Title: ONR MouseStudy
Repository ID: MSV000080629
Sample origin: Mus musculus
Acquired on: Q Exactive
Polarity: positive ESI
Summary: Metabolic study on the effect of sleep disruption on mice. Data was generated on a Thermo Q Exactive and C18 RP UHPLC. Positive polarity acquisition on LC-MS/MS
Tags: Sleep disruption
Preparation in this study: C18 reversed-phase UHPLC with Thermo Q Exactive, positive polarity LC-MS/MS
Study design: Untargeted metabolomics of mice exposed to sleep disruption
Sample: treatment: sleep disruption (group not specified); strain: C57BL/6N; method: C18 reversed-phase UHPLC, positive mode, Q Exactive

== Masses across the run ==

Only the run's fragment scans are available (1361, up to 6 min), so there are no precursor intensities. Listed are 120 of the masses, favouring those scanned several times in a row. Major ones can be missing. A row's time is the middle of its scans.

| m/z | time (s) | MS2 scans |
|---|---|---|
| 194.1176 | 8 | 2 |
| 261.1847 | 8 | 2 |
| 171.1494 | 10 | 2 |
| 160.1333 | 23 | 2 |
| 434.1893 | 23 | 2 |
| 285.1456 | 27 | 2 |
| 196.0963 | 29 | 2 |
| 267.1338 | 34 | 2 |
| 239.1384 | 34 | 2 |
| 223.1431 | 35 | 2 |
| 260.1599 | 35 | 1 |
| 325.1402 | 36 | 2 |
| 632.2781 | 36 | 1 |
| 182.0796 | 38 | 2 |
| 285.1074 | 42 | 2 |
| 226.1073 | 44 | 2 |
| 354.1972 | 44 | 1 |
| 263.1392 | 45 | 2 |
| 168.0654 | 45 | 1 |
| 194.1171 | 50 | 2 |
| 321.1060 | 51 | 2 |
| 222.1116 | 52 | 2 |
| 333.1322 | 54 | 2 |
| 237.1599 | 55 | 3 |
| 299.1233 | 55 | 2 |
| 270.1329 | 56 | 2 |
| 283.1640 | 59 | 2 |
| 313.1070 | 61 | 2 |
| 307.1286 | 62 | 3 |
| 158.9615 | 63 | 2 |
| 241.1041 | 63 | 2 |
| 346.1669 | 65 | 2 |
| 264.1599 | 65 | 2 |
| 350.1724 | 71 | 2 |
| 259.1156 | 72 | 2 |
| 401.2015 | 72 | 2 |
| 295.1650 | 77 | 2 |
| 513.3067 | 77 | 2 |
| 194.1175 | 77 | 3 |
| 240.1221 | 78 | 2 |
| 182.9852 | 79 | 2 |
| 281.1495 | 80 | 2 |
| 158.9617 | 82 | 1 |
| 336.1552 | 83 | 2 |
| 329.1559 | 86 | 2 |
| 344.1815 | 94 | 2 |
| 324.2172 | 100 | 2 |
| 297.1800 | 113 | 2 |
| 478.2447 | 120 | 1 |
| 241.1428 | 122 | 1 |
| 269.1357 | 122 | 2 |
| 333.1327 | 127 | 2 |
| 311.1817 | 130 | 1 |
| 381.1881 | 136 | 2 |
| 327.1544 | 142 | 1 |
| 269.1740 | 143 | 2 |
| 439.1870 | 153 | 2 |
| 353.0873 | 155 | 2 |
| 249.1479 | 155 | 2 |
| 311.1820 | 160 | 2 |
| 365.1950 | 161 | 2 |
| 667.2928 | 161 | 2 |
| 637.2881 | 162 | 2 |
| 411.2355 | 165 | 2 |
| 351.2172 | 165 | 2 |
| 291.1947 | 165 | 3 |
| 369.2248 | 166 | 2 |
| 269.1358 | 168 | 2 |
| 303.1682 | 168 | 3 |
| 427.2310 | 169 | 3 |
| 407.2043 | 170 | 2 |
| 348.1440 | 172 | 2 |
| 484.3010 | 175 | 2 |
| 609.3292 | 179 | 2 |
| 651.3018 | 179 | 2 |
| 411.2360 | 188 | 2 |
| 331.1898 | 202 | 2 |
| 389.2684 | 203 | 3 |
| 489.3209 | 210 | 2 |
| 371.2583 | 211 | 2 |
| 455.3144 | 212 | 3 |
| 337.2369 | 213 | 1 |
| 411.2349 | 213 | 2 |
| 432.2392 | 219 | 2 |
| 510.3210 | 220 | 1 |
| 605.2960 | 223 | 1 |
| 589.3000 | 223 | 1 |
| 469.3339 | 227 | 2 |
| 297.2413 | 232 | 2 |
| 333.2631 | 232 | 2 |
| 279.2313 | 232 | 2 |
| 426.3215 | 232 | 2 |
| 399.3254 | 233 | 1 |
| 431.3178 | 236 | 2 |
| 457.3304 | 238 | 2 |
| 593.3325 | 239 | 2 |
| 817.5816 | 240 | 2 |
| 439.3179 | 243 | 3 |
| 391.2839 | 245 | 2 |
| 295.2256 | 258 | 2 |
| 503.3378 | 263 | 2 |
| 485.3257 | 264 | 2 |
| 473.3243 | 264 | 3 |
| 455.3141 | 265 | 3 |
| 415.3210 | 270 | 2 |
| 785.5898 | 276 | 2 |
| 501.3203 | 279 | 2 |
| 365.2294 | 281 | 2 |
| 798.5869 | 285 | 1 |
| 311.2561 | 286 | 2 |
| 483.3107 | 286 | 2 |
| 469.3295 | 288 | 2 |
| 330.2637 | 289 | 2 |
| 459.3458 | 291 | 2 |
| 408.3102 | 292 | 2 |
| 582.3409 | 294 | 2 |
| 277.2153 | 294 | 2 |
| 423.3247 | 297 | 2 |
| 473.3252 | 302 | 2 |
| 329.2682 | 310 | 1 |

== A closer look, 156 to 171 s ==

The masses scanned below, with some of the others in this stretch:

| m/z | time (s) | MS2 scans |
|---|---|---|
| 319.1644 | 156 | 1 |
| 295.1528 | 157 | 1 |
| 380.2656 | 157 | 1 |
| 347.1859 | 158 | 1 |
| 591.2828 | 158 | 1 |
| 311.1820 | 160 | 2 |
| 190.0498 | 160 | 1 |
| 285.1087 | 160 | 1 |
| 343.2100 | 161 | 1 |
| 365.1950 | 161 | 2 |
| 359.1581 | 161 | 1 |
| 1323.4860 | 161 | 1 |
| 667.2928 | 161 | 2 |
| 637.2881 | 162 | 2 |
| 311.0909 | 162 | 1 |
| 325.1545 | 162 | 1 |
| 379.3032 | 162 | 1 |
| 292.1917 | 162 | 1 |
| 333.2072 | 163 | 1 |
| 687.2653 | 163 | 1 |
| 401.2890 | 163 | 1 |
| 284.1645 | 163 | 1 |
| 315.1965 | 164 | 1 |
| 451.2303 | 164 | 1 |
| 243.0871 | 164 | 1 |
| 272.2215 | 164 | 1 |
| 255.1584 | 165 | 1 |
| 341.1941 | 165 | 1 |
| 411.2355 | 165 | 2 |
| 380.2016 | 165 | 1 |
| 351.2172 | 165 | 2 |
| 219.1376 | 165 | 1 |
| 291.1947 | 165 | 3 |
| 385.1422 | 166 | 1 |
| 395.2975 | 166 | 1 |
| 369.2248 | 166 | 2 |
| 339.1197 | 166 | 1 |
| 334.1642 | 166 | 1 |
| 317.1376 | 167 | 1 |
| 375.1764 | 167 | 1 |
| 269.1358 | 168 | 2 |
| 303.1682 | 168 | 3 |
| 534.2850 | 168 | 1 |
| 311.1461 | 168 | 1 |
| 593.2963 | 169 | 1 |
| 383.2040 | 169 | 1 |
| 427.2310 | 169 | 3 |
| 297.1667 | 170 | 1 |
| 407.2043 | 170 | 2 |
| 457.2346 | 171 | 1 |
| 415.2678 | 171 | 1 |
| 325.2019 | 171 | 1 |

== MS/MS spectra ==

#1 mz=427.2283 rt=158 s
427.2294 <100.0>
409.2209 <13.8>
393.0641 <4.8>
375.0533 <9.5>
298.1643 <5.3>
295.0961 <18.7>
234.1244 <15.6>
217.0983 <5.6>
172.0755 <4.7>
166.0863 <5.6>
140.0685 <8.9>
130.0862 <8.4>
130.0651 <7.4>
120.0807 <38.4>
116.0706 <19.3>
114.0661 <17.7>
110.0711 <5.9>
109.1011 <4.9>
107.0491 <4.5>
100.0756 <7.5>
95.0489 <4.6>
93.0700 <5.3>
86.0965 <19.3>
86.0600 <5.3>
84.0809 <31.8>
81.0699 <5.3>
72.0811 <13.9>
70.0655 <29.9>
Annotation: Small ions: 130.0651 C9H8N+, 120.0807 C8H10N+, 116.0706 C5H10NO2+, 109.1011 C8H13+, 93.0700 C7H9+, 86.0965 C5H12N+, 86.0600 C4H8NO+, 84.0809 C5H10N+, 81.0699 C6H9+, 72.0811 C4H10N+, 70.0655 C4H8N+.

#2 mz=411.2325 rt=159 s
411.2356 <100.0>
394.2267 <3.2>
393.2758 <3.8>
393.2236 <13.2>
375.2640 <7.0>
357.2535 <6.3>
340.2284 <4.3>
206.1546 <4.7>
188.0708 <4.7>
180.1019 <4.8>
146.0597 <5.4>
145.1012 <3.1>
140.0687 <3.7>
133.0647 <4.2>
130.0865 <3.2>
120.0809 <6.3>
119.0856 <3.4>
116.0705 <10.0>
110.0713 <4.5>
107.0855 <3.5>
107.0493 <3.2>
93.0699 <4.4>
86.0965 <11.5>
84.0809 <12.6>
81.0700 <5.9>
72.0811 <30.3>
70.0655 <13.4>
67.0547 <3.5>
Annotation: Mass differences fit H2O to 393.2236. Small ions: 145.1012 C11H13+, 130.0865 C6H12NO2+, 120.0809 C8H10N+, 119.0856 C9H11+, 116.0705 C5H10NO2+, 107.0855 C8H11+, 93.0699 C7H9+, 86.0965 C5H12N+, 84.0809 C5H10N+, 81.0700 C6H9+, 72.0811 C4H10N+, 70.0655 C4H8N+, 67.0547 C5H7+.

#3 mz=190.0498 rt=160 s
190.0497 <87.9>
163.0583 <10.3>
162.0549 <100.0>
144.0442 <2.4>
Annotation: [M+H]+ of C10H7NO3, probably Kynurenic acid, O=C(O)c1cc(=O)c2ccccc2[nH]1. Likely class: Quinolines and derivatives.
Candidates for C10H7NO3 [M+H]+, with the chance of each:
0.79 Kynurenic acid, O=C(O)c1cc(=O)c2ccccc2[nH]1
0.05 8-hydroxy-2-quinolinecarboxylic acid, O=C(O)c1ccc2cccc(O)c2n1
0.16 not listed
Annotated peaks:
162.0549 C9H8NO2+
190.0497 C10H8NO3+ precursor

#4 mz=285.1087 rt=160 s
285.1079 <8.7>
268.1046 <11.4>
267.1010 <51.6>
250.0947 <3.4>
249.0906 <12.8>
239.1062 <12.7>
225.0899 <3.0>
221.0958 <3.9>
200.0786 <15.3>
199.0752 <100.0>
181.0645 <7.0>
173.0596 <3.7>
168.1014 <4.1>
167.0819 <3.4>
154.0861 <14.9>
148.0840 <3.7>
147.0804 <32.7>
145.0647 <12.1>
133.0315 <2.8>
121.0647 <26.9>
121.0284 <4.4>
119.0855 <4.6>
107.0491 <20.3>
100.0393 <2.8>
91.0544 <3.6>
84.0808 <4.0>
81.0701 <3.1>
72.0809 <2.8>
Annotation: Tentative composition C15H18NaO4+. Another ion of the same compound would help confirm this.
Annotated peaks:
107.0491 C7H7O+
119.0855 C9H11+
121.0284 C7H5O2+
121.0647 C8H9O+
145.0647 C10H9O+
147.0804 C10H11O+
181.0645 C13H9O+
199.0752 C13H11O2+
285.1079 C15H18NaO4+ precursor

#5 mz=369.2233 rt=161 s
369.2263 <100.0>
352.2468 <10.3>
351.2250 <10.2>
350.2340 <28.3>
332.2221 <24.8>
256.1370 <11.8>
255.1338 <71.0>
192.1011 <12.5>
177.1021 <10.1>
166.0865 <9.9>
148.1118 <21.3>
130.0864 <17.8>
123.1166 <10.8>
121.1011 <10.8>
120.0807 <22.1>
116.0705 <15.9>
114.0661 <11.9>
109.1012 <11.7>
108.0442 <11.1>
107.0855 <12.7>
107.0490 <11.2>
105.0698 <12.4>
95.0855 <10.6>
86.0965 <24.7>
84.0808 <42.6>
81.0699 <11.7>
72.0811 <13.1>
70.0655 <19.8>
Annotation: Small ions: 148.1118 C10H14N+, 123.1166 C9H15+, 120.0807 C8H10N+, 116.0705 C5H10NO2+, 109.1012 C8H13+, 107.0855 C8H11+, 105.0698 C8H9+, 95.0855 C7H11+, 86.0965 C5H12N+, 84.0808 C5H10N+, 81.0699 C6H9+, 72.0811 C4H10N+, 70.0655 C4H8N+.

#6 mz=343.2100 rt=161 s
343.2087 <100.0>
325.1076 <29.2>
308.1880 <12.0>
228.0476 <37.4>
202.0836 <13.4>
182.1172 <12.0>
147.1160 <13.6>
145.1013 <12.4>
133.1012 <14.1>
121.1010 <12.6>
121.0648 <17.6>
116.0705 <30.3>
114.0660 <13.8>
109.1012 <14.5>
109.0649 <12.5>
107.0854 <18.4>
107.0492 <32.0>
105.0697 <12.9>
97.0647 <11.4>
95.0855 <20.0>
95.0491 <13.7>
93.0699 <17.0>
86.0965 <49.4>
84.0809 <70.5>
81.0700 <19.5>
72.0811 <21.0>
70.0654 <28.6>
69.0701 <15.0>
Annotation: Small ions: 145.1013 C11H13+, 116.0705 C5H10NO2+, 109.1012 C8H13+, 107.0854 C8H11+, 105.0697 C8H9+, 95.0855 C7H11+, 93.0699 C7H9+, 86.0965 C5H12N+, 84.0809 C5H10N+, 81.0700 C6H9+, 72.0811 C4H10N+, 70.0654 C4H8N+, 69.0701 C5H9+.

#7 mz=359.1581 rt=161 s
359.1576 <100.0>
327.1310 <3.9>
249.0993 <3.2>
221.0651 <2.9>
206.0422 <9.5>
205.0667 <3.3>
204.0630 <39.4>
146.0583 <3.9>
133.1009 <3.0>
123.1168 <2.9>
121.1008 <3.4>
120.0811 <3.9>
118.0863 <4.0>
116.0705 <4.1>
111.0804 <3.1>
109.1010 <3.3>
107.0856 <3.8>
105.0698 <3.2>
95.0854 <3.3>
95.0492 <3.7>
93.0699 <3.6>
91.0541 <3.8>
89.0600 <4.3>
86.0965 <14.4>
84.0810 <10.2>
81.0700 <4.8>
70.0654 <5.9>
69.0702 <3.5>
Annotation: C17H24N2NaO5+; most likely C17H24N2O5 as [M+Na]+. No structure assigned. A better scan would help confirm this.
Annotated peaks:
69.0702 C5H9+
70.0654 C4H8N+
81.0700 C6H9+
84.0810 C5H10N+
86.0965 C5H12N+
91.0541 C7H7+
93.0699 C7H9+
95.0492 C6H7O+
95.0854 C7H11+
105.0698 C8H9+
107.0856 C8H11+
109.1010 C8H13+
111.0804 C7H11O+
116.0705 C5H10NO2+
118.0863 C5H12NO2+
120.0811 C8H10N+
123.1168 C9H15+
146.0583 C7H9NNaO+
204.0630 C9H11NNaO3+
206.0422 C8H9NNaO4+
327.1310 C16H20N2NaO4+
359.1576 C17H24N2NaO5+ precursor

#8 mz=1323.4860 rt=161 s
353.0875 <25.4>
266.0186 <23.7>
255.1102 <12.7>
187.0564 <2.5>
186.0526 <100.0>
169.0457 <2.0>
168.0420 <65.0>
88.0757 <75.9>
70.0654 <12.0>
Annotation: Small ions: 88.0757 C4H10NO+, 70.0654 C4H8N+.

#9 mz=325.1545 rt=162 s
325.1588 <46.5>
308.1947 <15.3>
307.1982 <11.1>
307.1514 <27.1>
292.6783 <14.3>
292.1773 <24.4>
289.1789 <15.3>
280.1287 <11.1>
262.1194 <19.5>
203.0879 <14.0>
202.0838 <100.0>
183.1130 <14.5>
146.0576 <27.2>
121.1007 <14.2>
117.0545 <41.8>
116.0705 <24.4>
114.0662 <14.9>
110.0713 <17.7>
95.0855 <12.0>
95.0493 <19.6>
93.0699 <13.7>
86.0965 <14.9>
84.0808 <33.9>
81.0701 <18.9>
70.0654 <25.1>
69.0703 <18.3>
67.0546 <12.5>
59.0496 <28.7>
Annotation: Mass differences fit HCl to 289.1789. Small ions: 117.0545 C5H9O3+, 116.0705 C5H10NO2+, 95.0855 C7H11+, 93.0699 C7H9+, 86.0965 C5H12N+, 84.0808 C5H10N+, 81.0701 C6H9+, 70.0654 C4H8N+, 69.0703 C5H9+, 67.0546 C5H7+, 59.0496 C3H7O+.

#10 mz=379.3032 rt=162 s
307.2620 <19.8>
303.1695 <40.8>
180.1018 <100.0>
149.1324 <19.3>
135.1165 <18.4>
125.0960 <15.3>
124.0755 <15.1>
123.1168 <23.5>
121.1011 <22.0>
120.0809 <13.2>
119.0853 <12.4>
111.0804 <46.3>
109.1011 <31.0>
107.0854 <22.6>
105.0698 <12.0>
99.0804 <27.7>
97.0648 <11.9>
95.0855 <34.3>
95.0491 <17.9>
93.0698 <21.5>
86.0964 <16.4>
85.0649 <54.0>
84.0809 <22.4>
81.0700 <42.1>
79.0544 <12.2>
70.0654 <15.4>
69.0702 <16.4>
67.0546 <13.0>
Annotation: Small ions: 149.1324 C11H17+, 135.1165 C10H15+, 123.1168 C9H15+, 120.0809 C8H10N+, 119.0853 C9H11+, 109.1011 C8H13+, 107.0854 C8H11+, 105.0698 C8H9+, 95.0855 C7H11+, 93.0698 C7H9+, 86.0964 C5H12N+, 84.0809 C5H10N+, 81.0700 C6H9+, 79.0544 C6H7+, 70.0654 C4H8N+, 69.0702 C5H9+, 67.0546 C5H7+.

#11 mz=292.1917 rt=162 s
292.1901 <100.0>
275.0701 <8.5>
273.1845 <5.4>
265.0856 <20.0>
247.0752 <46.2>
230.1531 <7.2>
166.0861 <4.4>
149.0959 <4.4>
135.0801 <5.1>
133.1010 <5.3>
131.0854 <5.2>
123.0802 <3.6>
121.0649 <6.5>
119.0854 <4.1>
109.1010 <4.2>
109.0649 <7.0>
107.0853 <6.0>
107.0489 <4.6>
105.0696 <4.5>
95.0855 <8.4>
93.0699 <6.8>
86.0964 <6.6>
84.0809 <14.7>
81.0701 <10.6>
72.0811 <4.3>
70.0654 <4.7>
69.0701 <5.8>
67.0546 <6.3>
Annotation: Tentative composition C17H26NO3+.
Annotated peaks:
67.0546 C5H7+
69.0701 C5H9+
70.0654 C4H8N+
72.0811 C4H10N+
81.0701 C6H9+
84.0809 C5H10N+
86.0964 C5H12N+
93.0699 C7H9+
95.0855 C7H11+
105.0696 C8H9+
107.0489 C7H7O+
107.0853 C8H11+
109.0649 C7H9O+
109.1010 C8H13+
119.0854 C9H11+
121.0649 C8H9O+
123.0802 C8H11O+
131.0854 C10H11+
135.0801 C9H11O+
149.0959 C10H13O+
166.0861 C9H12NO2+
230.1531 C15H20NO+
292.1901 C17H26NO3+ precursor

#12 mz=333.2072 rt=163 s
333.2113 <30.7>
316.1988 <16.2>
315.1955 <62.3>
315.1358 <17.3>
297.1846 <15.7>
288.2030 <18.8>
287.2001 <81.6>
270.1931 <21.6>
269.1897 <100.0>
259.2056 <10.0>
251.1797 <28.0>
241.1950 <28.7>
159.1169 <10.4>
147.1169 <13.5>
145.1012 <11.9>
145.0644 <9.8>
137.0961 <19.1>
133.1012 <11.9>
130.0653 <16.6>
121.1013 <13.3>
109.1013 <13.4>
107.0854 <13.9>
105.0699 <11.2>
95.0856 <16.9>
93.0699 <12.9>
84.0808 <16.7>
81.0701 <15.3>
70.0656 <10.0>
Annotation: Mass differences fit H2O to 315.1955, C2H2O3 to 259.2056. Small ions: 159.1169 C12H15+, 147.1169 C11H15+, 145.1012 C11H13+, 130.0653 C9H8N+, 109.1013 C8H13+, 107.0854 C8H11+, 105.0699 C8H9+, 95.0856 C7H11+, 93.0699 C7H9+, 84.0808 C5H10N+, 81.0701 C6H9+, 70.0656 C4H8N+.

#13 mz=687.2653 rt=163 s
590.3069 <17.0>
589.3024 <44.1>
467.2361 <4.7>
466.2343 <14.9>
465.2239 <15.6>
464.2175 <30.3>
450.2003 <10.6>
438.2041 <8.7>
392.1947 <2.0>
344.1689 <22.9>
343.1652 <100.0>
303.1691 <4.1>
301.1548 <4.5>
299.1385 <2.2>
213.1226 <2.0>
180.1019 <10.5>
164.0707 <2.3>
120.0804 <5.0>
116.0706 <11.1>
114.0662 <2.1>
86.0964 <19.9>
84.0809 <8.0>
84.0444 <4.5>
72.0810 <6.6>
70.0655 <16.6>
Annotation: Tentative composition C34H40N4NaO10+. Another ion of the same compound would help confirm this.
Annotated peaks:
70.0655 C4H8N+
72.0810 C4H10N+
84.0444 C4H6NO+
84.0809 C5H10N+
86.0964 C5H12N+
116.0706 C5H10NO2+
120.0804 C8H10N+
180.1019 C10H14NO2+

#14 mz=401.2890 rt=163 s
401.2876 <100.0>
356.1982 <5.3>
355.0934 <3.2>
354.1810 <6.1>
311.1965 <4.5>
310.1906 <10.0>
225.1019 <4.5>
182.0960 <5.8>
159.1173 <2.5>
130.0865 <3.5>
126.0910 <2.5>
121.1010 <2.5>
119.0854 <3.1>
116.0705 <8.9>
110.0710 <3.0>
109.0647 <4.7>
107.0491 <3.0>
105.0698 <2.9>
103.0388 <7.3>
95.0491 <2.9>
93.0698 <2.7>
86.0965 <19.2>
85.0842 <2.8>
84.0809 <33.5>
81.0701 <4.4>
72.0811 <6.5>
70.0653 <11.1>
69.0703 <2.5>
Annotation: Small ions: 159.1173 C12H15+, 119.0854 C9H11+, 116.0705 C5H10NO2+, 105.0698 C8H9+, 103.0388 C4H7O3+, 93.0698 C7H9+, 86.0965 C5H12N+, 84.0809 C5H10N+, 81.0701 C6H9+, 72.0811 C4H10N+, 70.0653 C4H8N+, 69.0703 C5H9+.

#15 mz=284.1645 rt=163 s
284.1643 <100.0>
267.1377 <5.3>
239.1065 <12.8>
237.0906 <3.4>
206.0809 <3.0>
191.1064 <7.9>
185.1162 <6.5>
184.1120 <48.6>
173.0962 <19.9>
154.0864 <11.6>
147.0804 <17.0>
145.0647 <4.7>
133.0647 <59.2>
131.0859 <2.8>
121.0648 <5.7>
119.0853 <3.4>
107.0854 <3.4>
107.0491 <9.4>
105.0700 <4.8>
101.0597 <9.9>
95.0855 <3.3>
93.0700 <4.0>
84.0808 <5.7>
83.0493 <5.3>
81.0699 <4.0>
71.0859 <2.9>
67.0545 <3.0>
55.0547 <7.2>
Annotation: Tentative composition C18H22NO2+.
Annotated peaks:
55.0547 C4H7+
67.0545 C5H7+
71.0859 C5H11+
81.0699 C6H9+
83.0493 C5H7O+
93.0700 C7H9+
95.0855 C7H11+
101.0597 C5H9O2+
105.0700 C8H9+
107.0491 C7H7O+
107.0854 C8H11+
119.0853 C9H11+
121.0648 C8H9O+
131.0859 C10H11+
133.0647 C9H9O+
145.0647 C10H9O+
147.0804 C10H11O+
154.0864 C8H12NO2+
173.0962 C12H13O+
184.1120 C13H14N+
191.1064 C12H15O2+
239.1065 C16H15O2+
267.1377 C18H19O2+
284.1643 C18H22NO2+ precursor

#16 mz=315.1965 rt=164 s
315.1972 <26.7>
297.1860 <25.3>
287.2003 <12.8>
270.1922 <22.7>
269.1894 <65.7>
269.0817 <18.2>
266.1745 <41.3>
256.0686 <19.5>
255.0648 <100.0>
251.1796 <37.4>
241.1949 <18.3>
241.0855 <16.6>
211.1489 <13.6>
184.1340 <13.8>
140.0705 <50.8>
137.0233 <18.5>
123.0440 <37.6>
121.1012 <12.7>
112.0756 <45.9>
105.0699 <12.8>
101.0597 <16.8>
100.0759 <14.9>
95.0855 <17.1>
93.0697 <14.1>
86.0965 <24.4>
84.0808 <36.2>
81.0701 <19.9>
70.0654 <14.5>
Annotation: Mass differences fit H2O to 297.1860, CH2O2 + H2O to 251.1796. Small ions: 105.0699 C8H9+, 95.0855 C7H11+, 93.0697 C7H9+, 86.0965 C5H12N+, 84.0808 C5H10N+, 81.0701 C6H9+, 70.0654 C4H8N+.

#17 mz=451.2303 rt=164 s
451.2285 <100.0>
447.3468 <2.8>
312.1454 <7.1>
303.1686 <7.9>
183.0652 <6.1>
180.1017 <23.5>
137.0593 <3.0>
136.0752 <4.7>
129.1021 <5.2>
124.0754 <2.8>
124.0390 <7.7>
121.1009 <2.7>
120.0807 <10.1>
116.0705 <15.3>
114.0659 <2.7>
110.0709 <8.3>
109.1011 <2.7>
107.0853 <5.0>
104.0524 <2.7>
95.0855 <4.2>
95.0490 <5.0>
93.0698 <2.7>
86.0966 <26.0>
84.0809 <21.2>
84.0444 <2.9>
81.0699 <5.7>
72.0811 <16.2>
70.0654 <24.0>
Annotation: Small ions: 120.0807 C8H10N+, 116.0705 C5H10NO2+, 109.1011 C8H13+, 107.0853 C8H11+, 95.0855 C7H11+, 93.0698 C7H9+, 86.0966 C5H12N+, 84.0809 C5H10N+, 84.0444 C4H6NO+, 81.0699 C6H9+, 72.0811 C4H10N+, 70.0654 C4H8N+.

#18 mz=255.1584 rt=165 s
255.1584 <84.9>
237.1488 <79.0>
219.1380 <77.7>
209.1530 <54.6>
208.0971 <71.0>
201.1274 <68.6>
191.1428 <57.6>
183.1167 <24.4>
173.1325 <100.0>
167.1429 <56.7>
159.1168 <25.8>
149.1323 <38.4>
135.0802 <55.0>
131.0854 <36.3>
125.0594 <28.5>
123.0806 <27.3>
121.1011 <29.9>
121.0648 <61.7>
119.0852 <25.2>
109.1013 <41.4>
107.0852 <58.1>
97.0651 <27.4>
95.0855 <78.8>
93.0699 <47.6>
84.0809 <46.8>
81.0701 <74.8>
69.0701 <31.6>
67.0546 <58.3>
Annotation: Mass differences fit H2O to 237.1488, 2 H2O to 219.1380, 3 H2O to 201.1274, CH2O2 + H2O to 191.1428. Small ions: 149.1323 C11H17+, 119.0852 C9H11+, 109.1013 C8H13+, 107.0852 C8H11+, 97.0651 C6H9O+, 95.0855 C7H11+, 93.0699 C7H9+, 84.0809 C5H10N+, 81.0701 C6H9+, 69.0701 C5H9+, 67.0546 C5H7+.

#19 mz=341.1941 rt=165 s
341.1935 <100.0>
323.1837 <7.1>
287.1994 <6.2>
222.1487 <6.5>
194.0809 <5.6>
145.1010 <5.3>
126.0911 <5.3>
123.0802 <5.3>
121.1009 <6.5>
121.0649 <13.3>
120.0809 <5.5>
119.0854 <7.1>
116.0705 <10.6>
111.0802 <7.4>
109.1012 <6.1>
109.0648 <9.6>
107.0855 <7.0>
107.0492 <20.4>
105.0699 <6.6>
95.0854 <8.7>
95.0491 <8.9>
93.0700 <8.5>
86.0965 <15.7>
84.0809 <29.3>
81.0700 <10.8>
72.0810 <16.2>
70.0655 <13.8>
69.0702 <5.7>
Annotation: Mass differences fit H2O to 323.1837. Small ions: 145.1010 C11H13+, 120.0809 C8H10N+, 119.0854 C9H11+, 116.0705 C5H10NO2+, 109.1012 C8H13+, 107.0855 C8H11+, 105.0699 C8H9+, 95.0854 C7H11+, 93.0700 C7H9+, 86.0965 C5H12N+, 84.0809 C5H10N+, 81.0700 C6H9+, 72.0810 C4H10N+, 70.0655 C4H8N+, 69.0702 C5H9+.

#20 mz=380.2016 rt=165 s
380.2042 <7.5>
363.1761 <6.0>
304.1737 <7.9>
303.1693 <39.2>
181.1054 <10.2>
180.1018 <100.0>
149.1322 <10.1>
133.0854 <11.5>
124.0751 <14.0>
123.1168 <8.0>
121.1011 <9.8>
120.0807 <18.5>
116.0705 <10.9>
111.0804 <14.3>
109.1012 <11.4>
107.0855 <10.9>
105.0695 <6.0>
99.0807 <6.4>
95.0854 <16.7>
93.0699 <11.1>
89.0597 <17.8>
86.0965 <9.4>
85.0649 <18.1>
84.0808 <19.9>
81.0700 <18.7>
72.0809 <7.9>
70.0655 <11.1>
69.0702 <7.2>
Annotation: Ranked ion formulas (unconfirmed): C15H30N3O8+, score 0.67. If C15H30N3O8+: peaks explained: 363.1761 C15H27N2O8+, 180.1018 C10H14NO2+, 149.1322 C11H17+, 124.0751 C7H10NO+, 123.1168 C9H15+, 120.0807 C8H10N+, 116.0705 C5H10NO2+, 111.0804 C7H11O+, 109.1012 C8H13+, 107.0855 C8H11+, 105.0695 C8H9+, 99.0807 C6H11O+, 95.0854 C7H11+, 93.0699 C7H9+, 89.0597 C4H9O2+, 86.0965 C5H12N+, 85.0649 C5H9O+, 84.0808 C5H10N+, 81.0700 C6H9+, 72.0809 C4H10N+, 70.0655 C4H8N+, 69.0702 C5H9+.

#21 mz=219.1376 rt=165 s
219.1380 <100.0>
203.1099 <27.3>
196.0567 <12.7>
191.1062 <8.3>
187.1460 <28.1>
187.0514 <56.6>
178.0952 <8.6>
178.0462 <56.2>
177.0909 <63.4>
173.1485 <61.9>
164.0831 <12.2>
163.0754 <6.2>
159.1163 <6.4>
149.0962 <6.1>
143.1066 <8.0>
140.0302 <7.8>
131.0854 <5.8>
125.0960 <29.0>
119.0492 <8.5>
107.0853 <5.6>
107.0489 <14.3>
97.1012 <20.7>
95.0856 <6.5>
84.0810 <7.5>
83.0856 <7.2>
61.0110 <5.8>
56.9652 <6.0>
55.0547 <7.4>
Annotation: Mass differences fit C2H4 to 191.1062, C3H6 to 177.0909, C2H4O2 to 159.1163. Small ions: 159.1163 C12H15+, 131.0854 C10H11+, 107.0853 C8H11+, 97.1012 C7H13+, 95.0856 C7H11+, 84.0810 C5H10N+, 83.0856 C6H11+, 55.0547 C4H7+.

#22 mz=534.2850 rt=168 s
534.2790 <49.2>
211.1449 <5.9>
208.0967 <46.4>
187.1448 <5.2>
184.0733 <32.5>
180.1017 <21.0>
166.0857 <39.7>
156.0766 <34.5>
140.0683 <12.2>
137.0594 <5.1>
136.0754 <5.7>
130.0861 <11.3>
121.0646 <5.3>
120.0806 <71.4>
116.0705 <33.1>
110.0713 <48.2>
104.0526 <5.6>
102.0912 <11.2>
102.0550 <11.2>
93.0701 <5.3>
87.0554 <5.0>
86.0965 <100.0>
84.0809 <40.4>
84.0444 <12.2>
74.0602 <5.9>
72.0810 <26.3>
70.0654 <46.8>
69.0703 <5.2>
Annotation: Small ions: 120.0806 C8H10N+, 116.0705 C5H10NO2+, 102.0550 C4H8NO2+, 93.0701 C7H9+, 86.0965 C5H12N+, 84.0809 C5H10N+, 84.0444 C4H6NO+, 74.0602 C3H8NO+, 72.0810 C4H10N+, 70.0654 C4H8N+, 69.0703 C5H9+. Ranked ion formulas (unconfirmed): C27H45NNaO6S+, score 0.15.

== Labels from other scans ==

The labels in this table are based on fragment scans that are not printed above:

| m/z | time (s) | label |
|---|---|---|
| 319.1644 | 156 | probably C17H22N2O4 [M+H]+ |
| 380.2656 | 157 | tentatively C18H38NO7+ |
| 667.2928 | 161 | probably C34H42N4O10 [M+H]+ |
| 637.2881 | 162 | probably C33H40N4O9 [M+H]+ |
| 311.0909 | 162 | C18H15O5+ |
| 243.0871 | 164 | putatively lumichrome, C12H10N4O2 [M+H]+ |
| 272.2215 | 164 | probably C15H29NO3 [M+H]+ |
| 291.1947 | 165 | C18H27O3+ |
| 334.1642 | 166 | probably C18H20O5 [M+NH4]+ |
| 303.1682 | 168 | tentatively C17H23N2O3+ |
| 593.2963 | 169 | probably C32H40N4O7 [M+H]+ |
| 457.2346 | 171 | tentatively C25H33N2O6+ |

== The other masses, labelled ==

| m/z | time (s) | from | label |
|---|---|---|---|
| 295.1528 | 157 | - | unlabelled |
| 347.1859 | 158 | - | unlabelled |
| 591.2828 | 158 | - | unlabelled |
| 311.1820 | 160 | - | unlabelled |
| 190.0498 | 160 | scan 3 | likely Kynurenic acid, C10H7NO3 [M+H]+ |
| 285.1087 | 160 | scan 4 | tentatively C15H18NaO4+ |
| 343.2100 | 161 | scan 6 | unlabelled |
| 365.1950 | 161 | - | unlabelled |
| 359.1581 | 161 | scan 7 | probably C17H24N2O5 [M+Na]+ |
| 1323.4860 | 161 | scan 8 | unlabelled |
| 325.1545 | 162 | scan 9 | unlabelled |
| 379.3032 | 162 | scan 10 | unlabelled |
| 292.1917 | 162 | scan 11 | tentatively C17H26NO3+ |
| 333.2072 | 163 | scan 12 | unlabelled |
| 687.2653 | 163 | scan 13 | tentatively C34H40N4NaO10+ |
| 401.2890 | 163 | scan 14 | unlabelled |
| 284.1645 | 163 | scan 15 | tentatively C18H22NO2+ |
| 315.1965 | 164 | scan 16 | unlabelled |
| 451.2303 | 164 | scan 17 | unlabelled |
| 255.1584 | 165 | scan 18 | unlabelled |
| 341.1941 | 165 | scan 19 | unlabelled |
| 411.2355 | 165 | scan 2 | unlabelled |
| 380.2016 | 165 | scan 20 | unlabelled |
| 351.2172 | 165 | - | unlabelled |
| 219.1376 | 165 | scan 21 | unlabelled |
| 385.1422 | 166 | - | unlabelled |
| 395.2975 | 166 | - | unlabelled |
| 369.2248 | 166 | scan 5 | unlabelled |
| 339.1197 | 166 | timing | probably [M+Na]+ of the molecule that gives 334.1642 (C18H20O5) |
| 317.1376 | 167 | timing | probably [M+H]+ of the molecule that gives 334.1642 (C18H20O5) |
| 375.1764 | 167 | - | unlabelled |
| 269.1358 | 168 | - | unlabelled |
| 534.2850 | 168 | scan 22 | unlabelled |
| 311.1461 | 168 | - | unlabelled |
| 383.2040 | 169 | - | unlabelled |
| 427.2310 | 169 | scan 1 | unlabelled |
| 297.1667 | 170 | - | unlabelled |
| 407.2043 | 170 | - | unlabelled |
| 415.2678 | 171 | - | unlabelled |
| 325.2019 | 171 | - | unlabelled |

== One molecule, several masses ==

- At 166 s, 3 masses probably come from one molecule, C18H20O5: 334.1642 [M+NH4]+, 317.1376 [M+H]+ and 339.1197 [M+Na]+.